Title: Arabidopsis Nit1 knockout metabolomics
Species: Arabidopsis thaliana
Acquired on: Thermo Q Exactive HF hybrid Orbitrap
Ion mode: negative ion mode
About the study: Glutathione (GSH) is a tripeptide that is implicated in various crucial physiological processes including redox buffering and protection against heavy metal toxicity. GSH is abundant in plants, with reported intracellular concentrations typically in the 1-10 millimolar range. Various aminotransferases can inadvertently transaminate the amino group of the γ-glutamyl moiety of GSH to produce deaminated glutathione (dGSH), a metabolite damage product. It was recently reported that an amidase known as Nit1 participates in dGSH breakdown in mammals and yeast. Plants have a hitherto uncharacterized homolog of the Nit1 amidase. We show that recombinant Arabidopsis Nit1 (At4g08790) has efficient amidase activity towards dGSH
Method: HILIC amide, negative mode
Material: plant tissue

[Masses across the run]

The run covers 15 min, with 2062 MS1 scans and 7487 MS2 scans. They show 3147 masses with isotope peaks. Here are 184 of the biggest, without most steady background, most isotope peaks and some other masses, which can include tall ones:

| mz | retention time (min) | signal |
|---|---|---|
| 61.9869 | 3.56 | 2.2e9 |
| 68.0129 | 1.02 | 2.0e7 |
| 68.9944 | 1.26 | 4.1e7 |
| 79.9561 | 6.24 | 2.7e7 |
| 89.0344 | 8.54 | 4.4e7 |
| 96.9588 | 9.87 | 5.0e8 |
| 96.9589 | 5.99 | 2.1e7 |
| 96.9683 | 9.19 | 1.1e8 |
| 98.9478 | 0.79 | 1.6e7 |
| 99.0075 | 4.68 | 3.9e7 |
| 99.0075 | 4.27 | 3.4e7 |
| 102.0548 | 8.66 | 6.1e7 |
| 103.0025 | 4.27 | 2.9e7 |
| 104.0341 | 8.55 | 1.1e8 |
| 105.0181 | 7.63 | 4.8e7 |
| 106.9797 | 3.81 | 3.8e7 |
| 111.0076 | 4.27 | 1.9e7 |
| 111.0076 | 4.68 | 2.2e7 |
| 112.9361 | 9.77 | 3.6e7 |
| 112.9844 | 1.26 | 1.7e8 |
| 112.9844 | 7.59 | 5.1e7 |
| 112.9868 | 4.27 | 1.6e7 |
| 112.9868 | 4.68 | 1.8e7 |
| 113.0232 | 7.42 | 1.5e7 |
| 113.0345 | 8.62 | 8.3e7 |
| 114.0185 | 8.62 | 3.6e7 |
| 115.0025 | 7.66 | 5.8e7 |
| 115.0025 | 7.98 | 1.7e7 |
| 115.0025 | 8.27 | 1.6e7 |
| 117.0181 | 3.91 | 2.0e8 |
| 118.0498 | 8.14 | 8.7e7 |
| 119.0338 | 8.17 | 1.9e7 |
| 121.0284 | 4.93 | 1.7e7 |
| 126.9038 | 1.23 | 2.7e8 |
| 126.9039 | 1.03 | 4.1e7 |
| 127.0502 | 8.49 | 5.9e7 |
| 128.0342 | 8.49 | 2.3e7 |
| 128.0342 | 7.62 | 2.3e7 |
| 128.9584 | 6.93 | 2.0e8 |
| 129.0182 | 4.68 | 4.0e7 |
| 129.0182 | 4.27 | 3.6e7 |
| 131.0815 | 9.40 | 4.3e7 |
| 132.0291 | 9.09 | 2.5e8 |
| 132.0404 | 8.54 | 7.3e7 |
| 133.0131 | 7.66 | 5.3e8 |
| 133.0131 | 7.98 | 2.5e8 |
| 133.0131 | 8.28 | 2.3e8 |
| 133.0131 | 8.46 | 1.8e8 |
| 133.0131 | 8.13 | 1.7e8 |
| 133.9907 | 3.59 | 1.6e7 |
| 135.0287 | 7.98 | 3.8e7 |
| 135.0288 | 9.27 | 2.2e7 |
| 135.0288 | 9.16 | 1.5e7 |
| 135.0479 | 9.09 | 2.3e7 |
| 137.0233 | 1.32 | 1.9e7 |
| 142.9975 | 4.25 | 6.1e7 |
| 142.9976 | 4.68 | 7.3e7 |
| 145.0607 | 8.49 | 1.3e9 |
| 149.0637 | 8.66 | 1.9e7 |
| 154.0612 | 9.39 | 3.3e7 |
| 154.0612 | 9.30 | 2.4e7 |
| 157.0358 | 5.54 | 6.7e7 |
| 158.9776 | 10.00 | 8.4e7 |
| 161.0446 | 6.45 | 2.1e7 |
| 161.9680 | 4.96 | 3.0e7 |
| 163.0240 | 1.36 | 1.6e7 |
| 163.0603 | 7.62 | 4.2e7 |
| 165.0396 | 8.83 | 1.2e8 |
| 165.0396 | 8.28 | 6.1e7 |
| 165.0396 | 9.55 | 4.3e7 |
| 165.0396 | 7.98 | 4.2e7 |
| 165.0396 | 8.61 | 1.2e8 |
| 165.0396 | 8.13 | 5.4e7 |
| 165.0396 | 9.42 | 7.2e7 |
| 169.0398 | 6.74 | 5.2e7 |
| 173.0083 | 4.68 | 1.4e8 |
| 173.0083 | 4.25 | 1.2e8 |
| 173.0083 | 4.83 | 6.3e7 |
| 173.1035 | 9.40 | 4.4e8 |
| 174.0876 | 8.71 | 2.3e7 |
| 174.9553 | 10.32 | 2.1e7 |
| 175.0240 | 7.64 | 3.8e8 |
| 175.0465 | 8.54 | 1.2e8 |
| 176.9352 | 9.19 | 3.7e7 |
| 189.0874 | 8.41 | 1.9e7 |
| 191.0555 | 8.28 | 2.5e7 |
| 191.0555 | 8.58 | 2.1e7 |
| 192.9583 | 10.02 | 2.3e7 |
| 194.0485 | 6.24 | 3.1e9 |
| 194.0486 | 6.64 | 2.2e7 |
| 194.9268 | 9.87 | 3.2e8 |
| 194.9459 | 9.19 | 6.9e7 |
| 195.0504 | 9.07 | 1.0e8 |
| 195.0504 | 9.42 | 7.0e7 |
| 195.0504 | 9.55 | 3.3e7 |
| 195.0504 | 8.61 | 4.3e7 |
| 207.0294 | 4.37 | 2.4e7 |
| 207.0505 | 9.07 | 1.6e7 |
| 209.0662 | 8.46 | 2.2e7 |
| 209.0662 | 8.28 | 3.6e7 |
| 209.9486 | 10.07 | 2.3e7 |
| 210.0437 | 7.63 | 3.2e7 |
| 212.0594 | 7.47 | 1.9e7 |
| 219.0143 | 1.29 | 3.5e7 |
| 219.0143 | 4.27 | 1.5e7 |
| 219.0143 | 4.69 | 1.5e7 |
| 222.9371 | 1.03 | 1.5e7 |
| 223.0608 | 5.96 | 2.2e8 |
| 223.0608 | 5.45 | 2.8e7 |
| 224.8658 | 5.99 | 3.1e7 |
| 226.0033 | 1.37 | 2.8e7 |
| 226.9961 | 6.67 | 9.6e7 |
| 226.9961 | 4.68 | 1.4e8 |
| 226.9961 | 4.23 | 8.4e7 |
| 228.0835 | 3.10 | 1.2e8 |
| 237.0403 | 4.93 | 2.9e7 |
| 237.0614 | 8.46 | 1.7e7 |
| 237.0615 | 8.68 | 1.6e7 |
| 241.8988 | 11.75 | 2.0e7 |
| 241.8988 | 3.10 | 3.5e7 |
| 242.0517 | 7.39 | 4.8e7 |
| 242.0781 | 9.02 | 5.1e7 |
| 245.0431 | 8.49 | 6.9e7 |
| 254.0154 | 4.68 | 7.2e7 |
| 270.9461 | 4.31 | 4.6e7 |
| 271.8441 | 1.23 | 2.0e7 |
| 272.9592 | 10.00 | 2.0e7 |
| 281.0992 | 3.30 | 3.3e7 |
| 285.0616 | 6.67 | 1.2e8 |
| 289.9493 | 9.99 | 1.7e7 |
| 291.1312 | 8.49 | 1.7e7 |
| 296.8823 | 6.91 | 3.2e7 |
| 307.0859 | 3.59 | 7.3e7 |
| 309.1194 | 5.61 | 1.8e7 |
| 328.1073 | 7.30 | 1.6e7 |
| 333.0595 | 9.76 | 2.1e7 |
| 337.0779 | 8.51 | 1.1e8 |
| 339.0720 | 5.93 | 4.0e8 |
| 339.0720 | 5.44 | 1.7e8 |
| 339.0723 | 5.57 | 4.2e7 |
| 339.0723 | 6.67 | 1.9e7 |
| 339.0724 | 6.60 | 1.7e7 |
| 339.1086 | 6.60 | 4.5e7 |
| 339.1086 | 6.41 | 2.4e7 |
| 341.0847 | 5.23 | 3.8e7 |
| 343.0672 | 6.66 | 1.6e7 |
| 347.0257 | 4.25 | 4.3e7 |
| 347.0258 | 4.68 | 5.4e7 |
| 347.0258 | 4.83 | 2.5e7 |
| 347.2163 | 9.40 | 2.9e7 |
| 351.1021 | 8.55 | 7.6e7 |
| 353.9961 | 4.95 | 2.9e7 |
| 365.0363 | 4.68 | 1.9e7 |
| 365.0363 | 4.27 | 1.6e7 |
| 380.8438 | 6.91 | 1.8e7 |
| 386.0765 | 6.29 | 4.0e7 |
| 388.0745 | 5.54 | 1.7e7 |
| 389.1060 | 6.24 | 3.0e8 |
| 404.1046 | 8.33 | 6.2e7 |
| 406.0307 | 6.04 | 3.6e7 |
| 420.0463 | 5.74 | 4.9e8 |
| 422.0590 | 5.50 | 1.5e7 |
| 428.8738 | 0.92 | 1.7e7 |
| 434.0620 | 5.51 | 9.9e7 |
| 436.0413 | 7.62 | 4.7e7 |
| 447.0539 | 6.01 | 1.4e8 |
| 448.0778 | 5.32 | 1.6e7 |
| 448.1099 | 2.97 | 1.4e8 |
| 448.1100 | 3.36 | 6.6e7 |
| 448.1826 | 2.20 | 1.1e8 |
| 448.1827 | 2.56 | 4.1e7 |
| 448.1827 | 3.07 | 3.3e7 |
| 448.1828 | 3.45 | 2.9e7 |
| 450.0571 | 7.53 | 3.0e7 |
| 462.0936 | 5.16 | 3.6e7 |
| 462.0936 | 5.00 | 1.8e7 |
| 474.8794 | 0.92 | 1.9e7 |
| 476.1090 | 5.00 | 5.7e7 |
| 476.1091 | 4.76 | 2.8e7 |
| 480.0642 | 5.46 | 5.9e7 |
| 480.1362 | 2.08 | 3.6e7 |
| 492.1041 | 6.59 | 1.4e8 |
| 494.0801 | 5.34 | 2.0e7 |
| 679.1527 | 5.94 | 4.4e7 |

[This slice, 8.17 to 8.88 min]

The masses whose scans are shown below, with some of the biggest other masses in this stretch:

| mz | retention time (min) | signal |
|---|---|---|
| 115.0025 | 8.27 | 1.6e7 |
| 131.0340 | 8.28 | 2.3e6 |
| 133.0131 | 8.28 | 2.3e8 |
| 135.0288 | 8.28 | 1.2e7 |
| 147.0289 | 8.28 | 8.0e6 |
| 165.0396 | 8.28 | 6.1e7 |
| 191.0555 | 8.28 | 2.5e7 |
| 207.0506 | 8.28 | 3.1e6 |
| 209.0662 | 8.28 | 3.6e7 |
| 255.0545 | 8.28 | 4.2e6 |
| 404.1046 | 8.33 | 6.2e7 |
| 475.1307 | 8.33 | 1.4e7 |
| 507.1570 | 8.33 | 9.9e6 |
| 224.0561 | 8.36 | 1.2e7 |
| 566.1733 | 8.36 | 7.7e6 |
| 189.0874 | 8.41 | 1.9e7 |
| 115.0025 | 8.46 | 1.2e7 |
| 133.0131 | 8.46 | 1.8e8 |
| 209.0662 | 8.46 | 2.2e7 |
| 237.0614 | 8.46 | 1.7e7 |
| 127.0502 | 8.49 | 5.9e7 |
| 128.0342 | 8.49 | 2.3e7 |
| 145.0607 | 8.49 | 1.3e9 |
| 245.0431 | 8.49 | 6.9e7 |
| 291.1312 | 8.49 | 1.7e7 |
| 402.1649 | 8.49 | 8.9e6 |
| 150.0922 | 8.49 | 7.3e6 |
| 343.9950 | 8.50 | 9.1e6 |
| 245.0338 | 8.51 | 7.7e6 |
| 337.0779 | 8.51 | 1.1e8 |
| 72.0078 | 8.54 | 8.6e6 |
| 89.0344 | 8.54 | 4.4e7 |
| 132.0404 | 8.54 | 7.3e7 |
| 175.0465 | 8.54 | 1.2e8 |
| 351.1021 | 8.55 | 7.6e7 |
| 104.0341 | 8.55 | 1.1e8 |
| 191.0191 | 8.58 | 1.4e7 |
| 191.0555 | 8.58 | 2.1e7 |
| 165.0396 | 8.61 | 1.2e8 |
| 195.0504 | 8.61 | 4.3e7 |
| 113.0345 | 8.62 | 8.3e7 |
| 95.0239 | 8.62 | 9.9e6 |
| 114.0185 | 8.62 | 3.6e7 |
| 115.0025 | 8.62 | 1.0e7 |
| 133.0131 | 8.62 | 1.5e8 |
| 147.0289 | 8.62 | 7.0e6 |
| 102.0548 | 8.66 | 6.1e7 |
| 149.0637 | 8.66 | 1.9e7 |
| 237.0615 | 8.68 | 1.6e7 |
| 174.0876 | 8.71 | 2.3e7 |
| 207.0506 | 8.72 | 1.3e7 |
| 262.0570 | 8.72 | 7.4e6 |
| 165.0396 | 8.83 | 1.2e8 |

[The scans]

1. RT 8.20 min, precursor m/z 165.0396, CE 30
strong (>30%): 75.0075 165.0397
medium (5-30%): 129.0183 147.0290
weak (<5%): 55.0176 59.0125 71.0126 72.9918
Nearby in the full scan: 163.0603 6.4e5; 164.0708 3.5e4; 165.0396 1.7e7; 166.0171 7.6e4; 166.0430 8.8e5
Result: Ion formula C5H9O6-; adduct and structure open. Class: Organooxygen compounds.
Annotated peaks: 165.0397: C5H9O6- precursor; 147.0290: C5H7O5- loss of H2O; 129.0183: C5H5O4- loss of 2 H2O; 75.0075: C2H3O3- loss of C3H6O3; 55.0176: C3H3O-

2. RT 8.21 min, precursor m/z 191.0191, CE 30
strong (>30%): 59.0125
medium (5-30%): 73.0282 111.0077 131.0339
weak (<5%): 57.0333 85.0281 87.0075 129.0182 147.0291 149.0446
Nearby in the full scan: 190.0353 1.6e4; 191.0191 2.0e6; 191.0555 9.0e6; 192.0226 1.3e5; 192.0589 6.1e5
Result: Likely formula C6H8O7 ([M-H]-, ion C6H7O7-).
Annotated peaks: 111.0077: C5H3O3- loss of CH4O4; 87.0075: C3H3O3-; 73.0282: C3H5O2-; 59.0125: C2H3O2-
Structure candidates for C6H8O7 [M-H]-, most likely first: 0.42 Citric acid, O=C(O)CC(O)(CC(=O)O)C(=O)O; 0.08 Isocitric acid, O=C(O)CC(C(=O)O)C(O)C(=O)O; 0.07 2,3,4,5-tetrahydroxy-6-oxohex-2-enoic acid, O=CC(O)C(O)C(O)=C(O)C(=O)O; 0.43 something else

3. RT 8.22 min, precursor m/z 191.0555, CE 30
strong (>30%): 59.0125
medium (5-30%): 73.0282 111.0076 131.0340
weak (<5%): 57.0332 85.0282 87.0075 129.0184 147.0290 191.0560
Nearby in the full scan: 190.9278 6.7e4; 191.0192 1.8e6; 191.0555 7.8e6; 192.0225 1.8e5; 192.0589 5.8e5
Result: Ion formula C7H11O6-; adduct and structure open.
Annotated peaks: 191.0560: C7H11O6- precursor; 131.0340: C5H7O4- loss of C2H4O2; 111.0076: C5H3O3-; 87.0075: C3H3O3-; 73.0282: C3H5O2-; 59.0125: C2H3O2-

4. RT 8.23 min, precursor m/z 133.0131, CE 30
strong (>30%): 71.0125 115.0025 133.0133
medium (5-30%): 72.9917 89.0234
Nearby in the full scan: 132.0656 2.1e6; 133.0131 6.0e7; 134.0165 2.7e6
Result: Ion formula C4H5O5-; adduct and structure open.
Annotated peaks: 133.0133: C4H5O5- precursor; 115.0025: C4H3O4- loss of H2O; 89.0234: C3H5O3- loss of CO2; 72.9917: C2HO3- loss of C2H4O2; 71.0125: C3H3O2- loss of CH2O3

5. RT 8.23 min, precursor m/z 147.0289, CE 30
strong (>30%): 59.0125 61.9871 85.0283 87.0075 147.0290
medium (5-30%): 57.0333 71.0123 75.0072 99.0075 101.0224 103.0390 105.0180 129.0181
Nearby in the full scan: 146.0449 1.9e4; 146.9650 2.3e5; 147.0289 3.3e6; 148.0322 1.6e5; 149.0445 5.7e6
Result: Ion formula C5H7O5-; adduct and structure open.
Annotated peaks: 147.0290: C5H7O5- precursor; 129.0181: C5H5O4- loss of H2O; 105.0180: C3H5O4- loss of C2H2O; 103.0390: C4H7O3- loss of CO2; 101.0224: C4H5O3- loss of CH2O2; 99.0075: C4H3O3- loss of CH4O2; 87.0075: C3H3O3- loss of C2H4O2; 85.0283: C4H5O2- loss of CH2O3; 75.0072: C2H3O3- loss of C3H4O2; 71.0123: C3H3O2- loss of C2H4O3; 59.0125: C2H3O2- loss of C3H4O3; 57.0333: C3H5O- loss of C2H2O4

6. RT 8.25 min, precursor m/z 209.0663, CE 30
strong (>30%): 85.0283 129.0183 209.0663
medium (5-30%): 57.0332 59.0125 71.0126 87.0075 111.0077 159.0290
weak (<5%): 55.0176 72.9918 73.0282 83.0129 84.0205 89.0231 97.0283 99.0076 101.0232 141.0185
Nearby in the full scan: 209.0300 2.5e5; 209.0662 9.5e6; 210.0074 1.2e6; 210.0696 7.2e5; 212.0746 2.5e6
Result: Likely formula C7H14O7 ([M-H]-, ion C7H13O7-).
Annotated peaks: 209.0663: C7H13O7- precursor; 159.0290: C6H7O5-; 141.0185: C6H5O4-; 129.0183: C5H5O4-; 111.0077: C5H3O3-; 99.0076: C4H3O3-; 89.0231: C3H5O3-; 87.0075: C3H3O3-; 85.0283: C4H5O2-; 83.0129: C4H3O2-; 72.9918: C2HO3-; 71.0126: C3H3O2-; 59.0125: C2H3O2-; 57.0332: C3H5O-
Structure candidates for C7H14O7 [M-H]-, most likely first: 0.12 2,4,5,6-tetrahydroxy-3-methoxyhexanoic acid, COC(C(O)C(=O)O)C(O)C(O)CO (in silico); 0.03 COC(CO)C(O)C(O)C(O)C(=O)O (in silico); 0.85 something else

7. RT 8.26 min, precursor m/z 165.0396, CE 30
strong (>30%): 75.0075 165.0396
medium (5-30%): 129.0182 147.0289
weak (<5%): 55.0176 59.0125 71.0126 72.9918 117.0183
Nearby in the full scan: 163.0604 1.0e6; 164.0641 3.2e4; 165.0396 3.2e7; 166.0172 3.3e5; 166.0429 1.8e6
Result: Ion formula C5H9O6-; adduct and structure open. Class: Organooxygen compounds.
Annotated peaks: 165.0396: C5H9O6- precursor; 147.0289: C5H7O5- loss of H2O; 129.0182: C5H5O4- loss of 2 H2O; 75.0075: C2H3O3- loss of C3H6O3

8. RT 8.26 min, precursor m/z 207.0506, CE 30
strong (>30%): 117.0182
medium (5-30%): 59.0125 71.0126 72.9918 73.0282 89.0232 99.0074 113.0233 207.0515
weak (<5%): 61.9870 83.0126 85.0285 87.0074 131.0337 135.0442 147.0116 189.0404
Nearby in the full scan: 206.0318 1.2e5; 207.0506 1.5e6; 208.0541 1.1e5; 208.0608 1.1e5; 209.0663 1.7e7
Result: Ion formula C7H11O7-; adduct and structure open.
Annotated peaks: 207.0515: C7H11O7- precursor; 117.0182: C4H5O4- loss of C3H6O3; 113.0233: C5H5O3- loss of C2H6O4; 99.0074: C4H3O3-; 89.0232: C3H5O3-; 87.0074: C3H3O3-; 85.0285: C4H5O2-; 73.0282: C3H5O2-; 72.9918: C2HO3-; 71.0126: C3H3O2-; 59.0125: C2H3O2-

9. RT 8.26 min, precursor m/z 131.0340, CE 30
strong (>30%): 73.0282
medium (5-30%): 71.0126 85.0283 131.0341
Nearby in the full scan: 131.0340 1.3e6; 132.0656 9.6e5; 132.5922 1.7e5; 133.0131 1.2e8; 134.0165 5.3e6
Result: Elutes with scan 3, whose fragments include this mass, so it may be a piece broken off in the ion source. Without that clue: Ion formula C5H7O4-; adduct and structure open.
Annotated peaks: 131.0341: C5H7O4- precursor; 85.0283: C4H5O2- loss of CH2O2; 73.0282: C3H5O2- loss of C2H2O2; 71.0126: C3H3O2- loss of C2H4O2

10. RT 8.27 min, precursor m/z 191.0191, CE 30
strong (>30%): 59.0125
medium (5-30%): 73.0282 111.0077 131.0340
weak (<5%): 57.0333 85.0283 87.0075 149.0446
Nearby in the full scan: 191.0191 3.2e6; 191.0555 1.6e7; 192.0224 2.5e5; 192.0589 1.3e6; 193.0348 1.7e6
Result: Likely formula C6H8O7 ([M-H]-, ion C6H7O7-).
Annotated peaks: 111.0077: C5H3O3- loss of CH4O4; 87.0075: C3H3O3-; 73.0282: C3H5O2-; 59.0125: C2H3O2-
Structure candidates for C6H8O7 [M-H]-, most likely first: 0.42 Citric acid, O=C(O)CC(O)(CC(=O)O)C(=O)O; 0.08 Isocitric acid, O=C(O)CC(C(=O)O)C(O)C(=O)O; 0.07 2,3,4,5-tetrahydroxy-6-oxohex-2-enoic acid, O=CC(O)C(O)C(O)=C(O)C(=O)O; 0.43 something else

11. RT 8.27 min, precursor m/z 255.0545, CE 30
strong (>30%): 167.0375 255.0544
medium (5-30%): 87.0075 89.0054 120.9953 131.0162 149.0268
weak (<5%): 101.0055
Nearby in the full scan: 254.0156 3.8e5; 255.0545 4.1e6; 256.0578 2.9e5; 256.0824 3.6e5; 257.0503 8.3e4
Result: Likely formula C8H16O7S ([M-H]-, ion C8H15O7S-).
Annotated peaks: 255.0544: C8H15O7S- precursor; 167.0375: C5H11O4S- loss of C3H4O3; 149.0268: C5H9O3S-; 131.0162: C5H7O2S-; 120.9953: C3H5O3S-; 89.0054: C3H5OS-; 87.0075: C3H3O3-
Structure candidates for C8H16O7S [M-H]-, most likely first: 0.20 O=C(O)C(O)CSCC(O)C(O)C(O)CO (in silico); 0.80 something else

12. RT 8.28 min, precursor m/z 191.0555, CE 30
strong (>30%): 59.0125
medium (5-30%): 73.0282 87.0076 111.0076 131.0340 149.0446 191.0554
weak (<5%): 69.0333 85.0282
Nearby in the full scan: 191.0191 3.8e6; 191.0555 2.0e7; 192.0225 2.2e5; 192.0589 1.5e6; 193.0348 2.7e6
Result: Ion formula C7H11O6-; adduct and structure open.
Annotated peaks: 191.0554: C7H11O6- precursor; 149.0446: C5H9O5- loss of C2H2O; 131.0340: C5H7O4- loss of C2H4O2; 111.0076: C5H3O3-; 87.0076: C3H3O3-; 73.0282: C3H5O2-; 59.0125: C2H3O2-

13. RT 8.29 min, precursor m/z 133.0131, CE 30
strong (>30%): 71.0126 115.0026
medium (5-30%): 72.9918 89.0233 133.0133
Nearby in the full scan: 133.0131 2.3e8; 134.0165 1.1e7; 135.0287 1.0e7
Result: Ion formula C4H5O5-; adduct and structure open.
Annotated peaks: 133.0133: C4H5O5- precursor; 115.0026: C4H3O4- loss of H2O; 89.0233: C3H5O3- loss of CO2; 72.9918: C2HO3- loss of C2H4O2; 71.0126: C3H3O2- loss of CH2O3

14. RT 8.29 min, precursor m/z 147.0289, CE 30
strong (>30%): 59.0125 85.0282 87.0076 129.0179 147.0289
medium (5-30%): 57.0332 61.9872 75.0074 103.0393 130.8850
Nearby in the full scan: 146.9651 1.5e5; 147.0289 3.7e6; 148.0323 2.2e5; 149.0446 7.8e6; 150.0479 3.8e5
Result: Level 2: Citramalic acid | C5H8O5 | [M-H]- | CC(O)(CC(=O)O)C(=O)O. (Fatty Acyls).
Annotated peaks: 147.0289: C5H7O5- precursor; 129.0179: C5H5O4- loss of H2O; 103.0393: C4H7O3- loss of CO2; 87.0076: C3H3O3- loss of C2H4O2; 85.0282: C4H5O2- loss of CH2O3; 59.0125: C2H3O2- acetate or sugar cross-ring ion; 57.0332: C3H5O- loss of C2H2O4

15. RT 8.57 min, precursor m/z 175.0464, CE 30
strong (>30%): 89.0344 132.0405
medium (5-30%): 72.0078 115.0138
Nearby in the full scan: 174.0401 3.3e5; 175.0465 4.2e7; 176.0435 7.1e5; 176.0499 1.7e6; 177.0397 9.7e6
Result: C4H8N4O4, seen as [M-H]-; assigned to Allantoic acid, NC(=O)NC(NC(N)=O)C(=O)O. Class: Carboxylic acids and derivatives.
Annotated peaks: 132.0405: C3H6N3O3- loss of HNCO; 115.0138: C3H3N2O3- loss of CH4N2O; 89.0344: C2H5N2O2- loss of C2H2N2O2; 72.0078: C2H2NO2-
Structure candidates for C4H8N4O4 [M-H]-, most likely first: 0.91 Allantoic acid, NC(=O)NC(NC(N)=O)C(=O)O; 0.09 something else

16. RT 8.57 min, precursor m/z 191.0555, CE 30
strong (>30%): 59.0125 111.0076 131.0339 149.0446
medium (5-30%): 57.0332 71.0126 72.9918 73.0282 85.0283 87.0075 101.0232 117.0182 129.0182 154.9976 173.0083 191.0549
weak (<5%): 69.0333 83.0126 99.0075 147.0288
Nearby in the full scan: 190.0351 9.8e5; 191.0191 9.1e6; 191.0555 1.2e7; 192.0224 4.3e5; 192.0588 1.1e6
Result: Ion formula C7H11O6-; adduct and structure open.
Annotated peaks: 191.0549: C7H11O6- precursor; 149.0446: C5H9O5- loss of C2H2O; 131.0339: C5H7O4- loss of C2H4O2; 129.0182: C5H5O4- loss of C2H6O2; 117.0182: C4H5O4- loss of C3H6O2; 111.0076: C5H3O3-; 101.0232: C4H5O3- loss of C3H6O3; 87.0075: C3H3O3-; 85.0283: C4H5O2-; 73.0282: C3H5O2-; 72.9918: C2HO3-; 71.0126: C3H3O2-; 59.0125: C2H3O2-; 57.0332: C3H5O-

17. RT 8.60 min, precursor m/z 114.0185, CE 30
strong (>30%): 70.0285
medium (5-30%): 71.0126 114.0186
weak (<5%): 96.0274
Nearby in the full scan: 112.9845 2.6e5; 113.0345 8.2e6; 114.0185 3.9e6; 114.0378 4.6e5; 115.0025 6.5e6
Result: Likely formula C4H5NO3 ([M-H]-, ion C4H4NO3-).
Annotated peaks: 114.0186: C4H4NO3- precursor; 71.0126: C3H3O2- loss of HNCO; 70.0285: C3H4NO- loss of CO2
Structure candidates for C4H5NO3 [M-H]-, most likely first: 0.32 Maleamic acid, NC(=O)C=CC(=O)O; 0.04 4-oxoazetidine-2-carboxylic acid, O=C1CC(C(=O)O)N1; 0.64 something else

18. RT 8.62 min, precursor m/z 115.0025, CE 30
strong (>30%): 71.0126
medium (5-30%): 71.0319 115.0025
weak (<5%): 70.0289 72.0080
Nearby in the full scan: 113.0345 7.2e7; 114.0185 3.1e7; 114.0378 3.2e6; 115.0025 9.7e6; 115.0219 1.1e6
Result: Ion formula C4H3O4-; adduct and structure open. May be an in-source fragment.
Annotated peaks: 115.0025: C4H3O4- precursor; 71.0126: C3H3O2- loss of CO2

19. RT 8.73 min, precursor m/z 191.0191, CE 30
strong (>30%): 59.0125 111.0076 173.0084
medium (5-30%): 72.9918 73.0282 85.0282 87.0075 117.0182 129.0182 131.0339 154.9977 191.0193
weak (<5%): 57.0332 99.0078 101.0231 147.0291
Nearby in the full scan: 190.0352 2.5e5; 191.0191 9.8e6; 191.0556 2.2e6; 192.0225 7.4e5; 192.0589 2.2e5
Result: Likely Citric acid, O=C(O)CC(O)(CC(=O)O)C(=O)O or a close isomer (C6H8O7, [M-H]-). Class: Carboxylic acids and derivatives.
Annotated peaks: 191.0193: C6H7O7- precursor; 173.0084: C6H5O6- loss of H2O; 129.0182: C5H5O4- loss of CH2O3; 117.0182: C4H5O4- loss of C2H2O3; 111.0076: C5H3O3- loss of CH4O4; 87.0075: C3H3O3-; 85.0282: C4H5O2-; 73.0282: C3H5O2-; 72.9918: C2HO3-; 59.0125: C2H3O2-
Structure candidates for C6H8O7 [M-H]-, most likely first: 0.44 Citric acid, O=C(O)CC(O)(CC(=O)O)C(=O)O; 0.56 something else

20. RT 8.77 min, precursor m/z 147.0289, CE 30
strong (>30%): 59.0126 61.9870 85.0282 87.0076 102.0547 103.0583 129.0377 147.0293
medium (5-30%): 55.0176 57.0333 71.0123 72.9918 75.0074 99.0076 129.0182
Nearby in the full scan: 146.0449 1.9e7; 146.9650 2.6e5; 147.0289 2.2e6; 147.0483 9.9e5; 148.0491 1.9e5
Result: Ion formula C5H7O5-; adduct and structure open. A better scan would help confirm this.
Annotated peaks: 147.0293: C5H7O5- precursor; 129.0182: C5H5O4- loss of H2O; 99.0076: C4H3O3- loss of CH4O2; 87.0076: C3H3O3- loss of C2H4O2; 85.0282: C4H5O2- loss of CH2O3; 75.0074: C2H3O3- loss of C3H4O2; 72.9918: C2HO3- loss of C3H6O2; 71.0123: C3H3O2- loss of C2H4O3; 59.0126: C2H3O2- loss of C3H4O3; 57.0333: C3H5O- loss of C2H2O4; 55.0176: C3H3O- loss of C2H4O4

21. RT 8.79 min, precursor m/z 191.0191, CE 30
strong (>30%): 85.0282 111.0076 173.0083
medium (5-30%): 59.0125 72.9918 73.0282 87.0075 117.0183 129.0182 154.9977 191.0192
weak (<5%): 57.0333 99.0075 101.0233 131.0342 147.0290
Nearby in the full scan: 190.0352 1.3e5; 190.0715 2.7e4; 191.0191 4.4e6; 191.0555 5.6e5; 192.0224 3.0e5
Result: Likely Citric acid, O=C(O)CC(O)(CC(=O)O)C(=O)O or a close isomer (C6H8O7, [M-H]-). Class: Carboxylic acids and derivatives.
Annotated peaks: 191.0192: C6H7O7- precursor; 173.0083: C6H5O6- loss of H2O; 129.0182: C5H5O4- loss of CH2O3; 117.0183: C4H5O4- loss of C2H2O3; 111.0076: C5H3O3- loss of CH4O4; 87.0075: C3H3O3-; 85.0282: C4H5O2-; 73.0282: C3H5O2-; 72.9918: C2HO3-; 59.0125: C2H3O2-
Structure candidates for C6H8O7 [M-H]-, most likely first: 0.44 Citric acid, O=C(O)CC(O)(CC(=O)O)C(=O)O; 0.56 something else

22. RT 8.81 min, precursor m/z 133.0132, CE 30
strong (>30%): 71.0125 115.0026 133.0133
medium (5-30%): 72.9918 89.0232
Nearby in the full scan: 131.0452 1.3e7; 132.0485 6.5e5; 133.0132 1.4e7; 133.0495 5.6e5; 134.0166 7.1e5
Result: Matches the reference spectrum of Malic acid. Formula C4H6O5, ion [M-H]-, structure O=C(O)CC(O)C(=O)O. (Organic acids and derivatives / Hydroxy acids and derivatives).
Annotated peaks: 133.0133: C4H5O5- precursor; 115.0026: C4H3O4- loss of H2O; 89.0232: C3H5O3- loss of CO2; 72.9918: C2HO3- loss of C2H4O2; 71.0125: C3H3O2- loss of CH2O3

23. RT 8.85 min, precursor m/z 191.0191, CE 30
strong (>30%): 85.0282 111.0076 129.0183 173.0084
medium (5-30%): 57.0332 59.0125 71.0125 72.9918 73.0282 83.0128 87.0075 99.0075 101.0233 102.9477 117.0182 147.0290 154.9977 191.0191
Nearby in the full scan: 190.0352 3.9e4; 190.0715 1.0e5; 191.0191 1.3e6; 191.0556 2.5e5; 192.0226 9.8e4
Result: Likely Citric acid, O=C(O)CC(O)(CC(=O)O)C(=O)O or a close isomer (C6H8O7, [M-H]-). Class: Carboxylic acids and derivatives.
Annotated peaks: 191.0191: C6H7O7- precursor; 173.0084: C6H5O6- loss of H2O; 147.0290: C5H7O5- loss of CO2; 129.0183: C5H5O4- loss of CH2O3; 117.0182: C4H5O4- loss of C2H2O3; 111.0076: C5H3O3- loss of CH4O4; 101.0233: C4H5O3- loss of C2H2O4; 99.0075: C4H3O3- loss of C2H4O4; 87.0075: C3H3O3-; 85.0282: C4H5O2-; 83.0128: C4H3O2-; 73.0282: C3H5O2-; 72.9918: C2HO3-; 71.0125: C3H3O2-; 59.0125: C2H3O2-; 57.0332: C3H5O-
Structure candidates for C6H8O7 [M-H]-, most likely first: 0.44 Citric acid, O=C(O)CC(O)(CC(=O)O)C(=O)O; 0.56 something else

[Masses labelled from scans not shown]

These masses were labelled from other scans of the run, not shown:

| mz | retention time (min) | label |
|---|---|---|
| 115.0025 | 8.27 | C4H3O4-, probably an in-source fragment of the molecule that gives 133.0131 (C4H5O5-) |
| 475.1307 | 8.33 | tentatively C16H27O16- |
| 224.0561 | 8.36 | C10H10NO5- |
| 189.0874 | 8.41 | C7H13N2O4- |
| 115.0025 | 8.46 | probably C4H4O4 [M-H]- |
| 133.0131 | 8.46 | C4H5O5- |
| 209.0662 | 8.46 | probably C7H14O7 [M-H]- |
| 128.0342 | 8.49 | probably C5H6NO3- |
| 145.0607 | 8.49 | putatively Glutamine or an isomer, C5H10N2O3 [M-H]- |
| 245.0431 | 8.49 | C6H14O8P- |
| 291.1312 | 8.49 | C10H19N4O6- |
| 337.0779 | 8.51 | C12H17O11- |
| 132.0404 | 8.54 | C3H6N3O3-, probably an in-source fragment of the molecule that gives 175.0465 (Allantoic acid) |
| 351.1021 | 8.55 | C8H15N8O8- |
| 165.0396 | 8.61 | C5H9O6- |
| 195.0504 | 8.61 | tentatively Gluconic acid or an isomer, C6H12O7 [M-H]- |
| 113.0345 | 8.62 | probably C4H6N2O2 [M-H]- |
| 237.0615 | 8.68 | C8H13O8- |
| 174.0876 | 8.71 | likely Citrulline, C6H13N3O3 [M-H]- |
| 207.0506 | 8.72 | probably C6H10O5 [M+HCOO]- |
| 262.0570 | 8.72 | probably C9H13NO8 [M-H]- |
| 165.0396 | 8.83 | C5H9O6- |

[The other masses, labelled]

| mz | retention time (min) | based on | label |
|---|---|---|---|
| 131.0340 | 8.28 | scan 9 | C5H7O4- |
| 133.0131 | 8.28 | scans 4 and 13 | C4H5O5- |
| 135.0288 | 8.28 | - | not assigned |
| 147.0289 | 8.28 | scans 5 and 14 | putatively Citramalic acid, C5H8O5 [M-H]- |
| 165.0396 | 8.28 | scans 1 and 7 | C5H9O6- |
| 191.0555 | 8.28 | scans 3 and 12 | C7H11O6- |
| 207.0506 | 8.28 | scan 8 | C7H11O7- |
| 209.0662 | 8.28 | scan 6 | probably C7H14O7 [M-H]- |
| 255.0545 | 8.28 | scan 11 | probably C8H16O7S [M-H]- |
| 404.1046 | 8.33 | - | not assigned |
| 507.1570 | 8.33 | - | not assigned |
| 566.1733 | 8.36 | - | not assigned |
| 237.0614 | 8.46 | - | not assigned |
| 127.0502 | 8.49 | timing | probably [M-H-H2O]- of the molecule that gives 145.0607 (putatively Glutamine or an isomer) |
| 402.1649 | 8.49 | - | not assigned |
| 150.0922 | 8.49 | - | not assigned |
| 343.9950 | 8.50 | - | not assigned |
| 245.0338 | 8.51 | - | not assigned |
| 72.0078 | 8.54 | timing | probably an in-source fragment of the molecule that gives 175.0465 (Allantoic acid) |
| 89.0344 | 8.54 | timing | probably an in-source fragment of the molecule that gives 175.0465 (Allantoic acid) |
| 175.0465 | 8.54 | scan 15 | Allantoic acid, C4H8N4O4 [M-H]- |
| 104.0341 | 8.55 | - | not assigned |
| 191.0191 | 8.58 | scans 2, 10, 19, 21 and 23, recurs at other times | likely Citric acid or an isomer, C6H8O7 [M-H]- (perhaps background, or a peak's tail) |
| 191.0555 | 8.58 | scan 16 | C7H11O6- |
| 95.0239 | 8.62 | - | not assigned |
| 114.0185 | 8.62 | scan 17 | probably C4H5NO3 [M-H]- |
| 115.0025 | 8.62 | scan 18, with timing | probably [M-H-H2O]- of the molecule that gives 133.0131 (putatively Malic acid) |
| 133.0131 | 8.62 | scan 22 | putatively Malic acid, C4H6O5 [M-H]- |
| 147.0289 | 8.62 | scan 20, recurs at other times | probably C5H7O5- (perhaps background, or a peak's tail) |
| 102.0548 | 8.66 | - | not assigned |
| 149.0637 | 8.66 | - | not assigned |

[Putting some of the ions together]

- At 8.49 min, 2 masses probably come from one molecule, putatively Glutamine or an isomer (C5H10N2O3): 145.0607 [M-H]- and 127.0502 [M-H-H2O]-.
- At 8.54 min, 4 masses probably come from one molecule, Allantoic acid (C4H8N4O4): 175.0465 [M-H]-, 72.0078 fragment, 89.0344 fragment and 132.0404 fragment.
- At 8.62 min, 2 masses probably come from one molecule, putatively Malic acid (C4H6O5): 133.0131 [M-H]- and 115.0025 [M-H-H2O]-.